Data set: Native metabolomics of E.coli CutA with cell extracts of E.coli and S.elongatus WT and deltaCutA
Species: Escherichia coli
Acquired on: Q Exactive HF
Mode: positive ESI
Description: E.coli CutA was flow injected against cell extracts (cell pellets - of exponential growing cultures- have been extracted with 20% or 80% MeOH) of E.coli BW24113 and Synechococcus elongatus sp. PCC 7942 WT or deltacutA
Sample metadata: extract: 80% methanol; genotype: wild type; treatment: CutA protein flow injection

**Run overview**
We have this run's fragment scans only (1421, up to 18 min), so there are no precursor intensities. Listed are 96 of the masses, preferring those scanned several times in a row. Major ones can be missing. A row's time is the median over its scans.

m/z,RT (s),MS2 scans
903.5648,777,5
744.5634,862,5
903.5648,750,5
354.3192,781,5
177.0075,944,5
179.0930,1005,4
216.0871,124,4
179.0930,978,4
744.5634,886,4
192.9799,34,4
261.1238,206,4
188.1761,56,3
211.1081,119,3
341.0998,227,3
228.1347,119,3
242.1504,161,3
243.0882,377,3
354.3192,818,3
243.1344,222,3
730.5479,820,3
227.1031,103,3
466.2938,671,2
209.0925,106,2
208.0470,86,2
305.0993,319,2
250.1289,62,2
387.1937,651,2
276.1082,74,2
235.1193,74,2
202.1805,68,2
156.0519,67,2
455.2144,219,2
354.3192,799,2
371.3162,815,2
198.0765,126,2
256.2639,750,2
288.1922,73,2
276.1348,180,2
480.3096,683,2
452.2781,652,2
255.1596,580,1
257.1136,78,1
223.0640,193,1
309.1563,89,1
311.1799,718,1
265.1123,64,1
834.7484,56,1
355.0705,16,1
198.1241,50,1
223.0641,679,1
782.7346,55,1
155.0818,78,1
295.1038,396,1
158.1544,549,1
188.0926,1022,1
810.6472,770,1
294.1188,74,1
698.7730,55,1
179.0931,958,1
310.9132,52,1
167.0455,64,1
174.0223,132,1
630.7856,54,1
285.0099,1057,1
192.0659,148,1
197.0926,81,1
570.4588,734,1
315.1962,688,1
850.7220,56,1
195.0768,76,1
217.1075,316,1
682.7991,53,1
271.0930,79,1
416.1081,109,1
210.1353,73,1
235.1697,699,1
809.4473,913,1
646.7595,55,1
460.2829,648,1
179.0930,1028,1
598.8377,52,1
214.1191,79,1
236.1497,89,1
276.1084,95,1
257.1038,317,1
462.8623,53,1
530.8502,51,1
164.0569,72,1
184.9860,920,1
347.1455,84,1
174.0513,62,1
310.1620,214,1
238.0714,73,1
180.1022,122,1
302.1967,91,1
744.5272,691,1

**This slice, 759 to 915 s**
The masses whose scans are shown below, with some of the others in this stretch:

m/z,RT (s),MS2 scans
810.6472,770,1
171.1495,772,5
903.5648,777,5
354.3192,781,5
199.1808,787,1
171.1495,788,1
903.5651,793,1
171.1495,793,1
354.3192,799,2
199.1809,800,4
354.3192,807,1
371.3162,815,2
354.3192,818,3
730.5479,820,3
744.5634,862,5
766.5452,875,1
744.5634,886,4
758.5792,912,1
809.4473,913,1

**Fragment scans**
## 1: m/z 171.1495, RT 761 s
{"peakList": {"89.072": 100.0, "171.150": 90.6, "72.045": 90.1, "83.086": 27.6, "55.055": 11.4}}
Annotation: Likely formula C9H18N2O ([M+H]+, ion C9H19N2O+). Confidence 0.90.
Peak assignments: 55.055 C4H7+; 72.045 C3H6NO+ loss of C6H13N; 83.086 C6H11+ loss of C3H8N2O; 89.072 C3H9N2O+ loss of C6H10; 171.150 C9H19N2O+ (precursor)
Possible structures for C9H18N2O [M+H]+ (probability): 3-Cyclohexyl-1,1-dimethylurea, CN(C)C(=O)NC1CCCCC1 (28%); none of these (72%)

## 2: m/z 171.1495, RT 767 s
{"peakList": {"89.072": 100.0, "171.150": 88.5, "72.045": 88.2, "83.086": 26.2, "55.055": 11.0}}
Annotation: Likely formula C9H18N2O ([M+H]+, ion C9H19N2O+). Confidence 0.90.
Peak assignments: 55.055 C4H7+; 72.045 C3H6NO+ loss of C6H13N; 83.086 C6H11+ loss of C3H8N2O; 89.072 C3H9N2O+ loss of C6H10; 171.150 C9H19N2O+ (precursor)
Possible structures for C9H18N2O [M+H]+ (probability): 3-Cyclohexyl-1,1-dimethylurea, CN(C)C(=O)NC1CCCCC1 (28%); none of these (72%)

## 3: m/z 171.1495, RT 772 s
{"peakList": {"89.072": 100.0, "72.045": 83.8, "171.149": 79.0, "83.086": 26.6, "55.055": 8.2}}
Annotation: Likely formula C9H18N2O ([M+H]+, ion C9H19N2O+). Confidence 0.91.
Peak assignments: 55.055 C4H7+; 72.045 C3H6NO+ loss of C6H13N; 83.086 C6H11+ loss of C3H8N2O; 89.072 C3H9N2O+ loss of C6H10; 171.149 C9H19N2O+ (precursor)
Possible structures for C9H18N2O [M+H]+ (probability): 3-Cyclohexyl-1,1-dimethylurea, CN(C)C(=O)NC1CCCCC1 (28%); none of these (72%)

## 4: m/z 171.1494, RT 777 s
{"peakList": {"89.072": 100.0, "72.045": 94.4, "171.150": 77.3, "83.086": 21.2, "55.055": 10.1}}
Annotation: Likely formula C9H18N2O ([M+H]+, ion C9H19N2O+). Confidence 0.91.
Peak assignments: 55.055 C4H7+; 72.045 C3H6NO+ loss of C6H13N; 83.086 C6H11+ loss of C3H8N2O; 89.072 C3H9N2O+ loss of C6H10; 171.150 C9H19N2O+ (precursor)
Possible structures for C9H18N2O [M+H]+ (probability): 3-Cyclohexyl-1,1-dimethylurea, CN(C)C(=O)NC1CCCCC1 (28%); none of these (72%)

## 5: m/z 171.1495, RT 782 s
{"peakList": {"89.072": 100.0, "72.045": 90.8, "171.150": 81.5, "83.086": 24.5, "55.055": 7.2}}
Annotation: Likely formula C9H18N2O ([M+H]+, ion C9H19N2O+). Confidence 0.91.
Peak assignments: 55.055 C4H7+; 72.045 C3H6NO+ loss of C6H13N; 83.086 C6H11+ loss of C3H8N2O; 89.072 C3H9N2O+ loss of C6H10; 171.150 C9H19N2O+ (precursor)
Possible structures for C9H18N2O [M+H]+ (probability): 3-Cyclohexyl-1,1-dimethylurea, CN(C)C(=O)NC1CCCCC1 (28%); none of these (72%)

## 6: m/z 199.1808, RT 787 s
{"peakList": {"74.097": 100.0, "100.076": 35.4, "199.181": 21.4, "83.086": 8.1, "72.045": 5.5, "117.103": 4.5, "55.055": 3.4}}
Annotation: Likely formula C11H22N2O ([M+H]+, ion C11H23N2O+). Confidence 0.96.
Peak assignments: 72.045 C3H6NO+; 74.097 C4H12N+; 83.086 C6H11+; 100.076 C5H10NO+ loss of C6H13N; 117.103 C5H13N2O+ loss of C6H10; 199.181 C11H23N2O+ (precursor)
Possible structures for C11H22N2O [M+H]+ (probability): 3-cyclohexyl-1,1-diethylurea, CCN(CC)C(=O)NC1CCCCC1 (20%); none of these (80%)

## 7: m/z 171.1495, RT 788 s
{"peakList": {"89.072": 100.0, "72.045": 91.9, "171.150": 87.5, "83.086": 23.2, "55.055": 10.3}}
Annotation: Likely formula C9H18N2O ([M+H]+, ion C9H19N2O+). Confidence 0.91.
Peak assignments: 55.055 C4H7+; 72.045 C3H6NO+ loss of C6H13N; 83.086 C6H11+ loss of C3H8N2O; 89.072 C3H9N2O+ loss of C6H10; 171.150 C9H19N2O+ (precursor)
Possible structures for C9H18N2O [M+H]+ (probability): 3-Cyclohexyl-1,1-dimethylurea, CN(C)C(=O)NC1CCCCC1 (28%); none of these (72%)

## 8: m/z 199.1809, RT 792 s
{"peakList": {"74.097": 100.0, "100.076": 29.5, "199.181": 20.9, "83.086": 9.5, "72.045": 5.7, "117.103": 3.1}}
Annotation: Likely formula C11H22N2O ([M+H]+, ion C11H23N2O+). Confidence 0.96.
Peak assignments: 72.045 C3H6NO+; 74.097 C4H12N+; 83.086 C6H11+; 100.076 C5H10NO+ loss of C6H13N; 199.181 C11H23N2O+ (precursor)
Possible structures for C11H22N2O [M+H]+ (probability): 3-cyclohexyl-1,1-diethylurea, CCN(CC)C(=O)NC1CCCCC1 (20%); none of these (80%)

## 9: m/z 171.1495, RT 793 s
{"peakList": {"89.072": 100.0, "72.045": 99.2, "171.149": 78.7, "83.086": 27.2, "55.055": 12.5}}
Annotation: Likely formula C9H18N2O ([M+H]+, ion C9H19N2O+). Confidence 0.91.
Peak assignments: 55.055 C4H7+; 72.045 C3H6NO+ loss of C6H13N; 83.086 C6H11+ loss of C3H8N2O; 89.072 C3H9N2O+ loss of C6H10; 171.149 C9H19N2O+ (precursor)
Possible structures for C9H18N2O [M+H]+ (probability): 3-Cyclohexyl-1,1-dimethylurea, CN(C)C(=O)NC1CCCCC1 (28%); none of these (72%)

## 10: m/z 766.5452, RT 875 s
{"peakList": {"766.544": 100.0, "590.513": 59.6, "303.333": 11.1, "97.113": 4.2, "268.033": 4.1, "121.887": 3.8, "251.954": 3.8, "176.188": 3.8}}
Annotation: Tentatively CCCCCC=CCCCCCCCCCC(O)C(COC1OC(C(=O)O)C(O)C(O)C1O)NC(=O)C(O)CCCCCCCCCCCCCC or a related isomer (C41H77NO10, [M+Na]+). Another ion of the same compound would help confirm this. Confidence 0.52.
Peak assignments: 590.513 C35H69NNaO4+; 766.544 C41H77NNaO10+ (precursor)

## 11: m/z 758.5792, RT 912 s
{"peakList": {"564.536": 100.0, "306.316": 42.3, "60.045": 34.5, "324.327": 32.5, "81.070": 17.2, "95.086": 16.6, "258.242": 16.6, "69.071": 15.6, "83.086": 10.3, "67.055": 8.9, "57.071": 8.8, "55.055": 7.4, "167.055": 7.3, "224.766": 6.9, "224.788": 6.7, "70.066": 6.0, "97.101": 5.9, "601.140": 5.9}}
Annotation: Low-mass fragments fit 97.101 C7H13+, 95.086 C7H11+, 83.086 C6H11+, 81.070 C6H9+, 70.066 C4H8N+, 69.071 C5H9+, 67.055 C5H7+, 57.071 C4H9+, 55.055 C4H7+. No formula scored well. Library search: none.

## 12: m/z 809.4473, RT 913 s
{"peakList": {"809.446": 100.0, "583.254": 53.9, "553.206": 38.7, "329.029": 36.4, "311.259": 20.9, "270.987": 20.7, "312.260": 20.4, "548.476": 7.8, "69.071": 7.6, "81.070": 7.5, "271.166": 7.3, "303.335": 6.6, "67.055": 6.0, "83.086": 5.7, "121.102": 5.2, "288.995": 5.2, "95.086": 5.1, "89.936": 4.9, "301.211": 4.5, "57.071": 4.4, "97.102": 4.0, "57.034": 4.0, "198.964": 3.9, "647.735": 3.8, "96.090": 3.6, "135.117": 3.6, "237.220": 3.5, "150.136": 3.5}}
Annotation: Low-mass fragments fit 135.117 C10H15+, 121.102 C9H13+, 97.102 C7H13+, 95.086 C7H11+, 83.086 C6H11+, 81.070 C6H9+. No formula scored well. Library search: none.

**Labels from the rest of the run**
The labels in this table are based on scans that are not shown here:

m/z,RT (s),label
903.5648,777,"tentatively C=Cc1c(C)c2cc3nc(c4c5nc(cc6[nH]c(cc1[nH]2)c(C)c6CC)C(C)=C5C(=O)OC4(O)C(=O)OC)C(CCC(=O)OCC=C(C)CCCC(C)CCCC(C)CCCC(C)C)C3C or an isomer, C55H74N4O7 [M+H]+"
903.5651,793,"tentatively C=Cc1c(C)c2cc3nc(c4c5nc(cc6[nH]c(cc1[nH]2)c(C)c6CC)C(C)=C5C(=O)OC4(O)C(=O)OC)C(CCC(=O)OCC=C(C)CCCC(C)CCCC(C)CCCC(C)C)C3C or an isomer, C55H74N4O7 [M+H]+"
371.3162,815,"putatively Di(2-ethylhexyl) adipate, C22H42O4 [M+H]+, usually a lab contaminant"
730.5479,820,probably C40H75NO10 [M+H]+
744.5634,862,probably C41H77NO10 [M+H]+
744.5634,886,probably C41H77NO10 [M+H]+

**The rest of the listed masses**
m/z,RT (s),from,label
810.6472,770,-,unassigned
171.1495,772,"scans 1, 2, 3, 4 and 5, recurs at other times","probably C9H18N2O [M+H]+ (perhaps background, or a peak's tail)"
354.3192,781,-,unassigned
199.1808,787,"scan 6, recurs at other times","probably C11H22N2O [M+H]+ (perhaps background, or a peak's tail)"
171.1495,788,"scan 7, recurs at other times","probably C9H18N2O [M+H]+ (perhaps background, or a peak's tail)"
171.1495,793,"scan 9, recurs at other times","probably C9H18N2O [M+H]+ (perhaps background, or a peak's tail)"
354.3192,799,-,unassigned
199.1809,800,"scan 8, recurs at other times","probably C11H22N2O [M+H]+ (perhaps background, or a peak's tail)"
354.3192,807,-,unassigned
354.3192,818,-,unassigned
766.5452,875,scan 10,"tentatively CCCCCC=CCCCCCCCCCC(O)C(COC1OC(C(=O)O)C(O)C(O)C1O)NC(=O)C(O)CCCCCCCCCCCCCC or an isomer, C41H77NO10 [M+Na]+"
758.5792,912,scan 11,unassigned
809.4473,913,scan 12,unassigned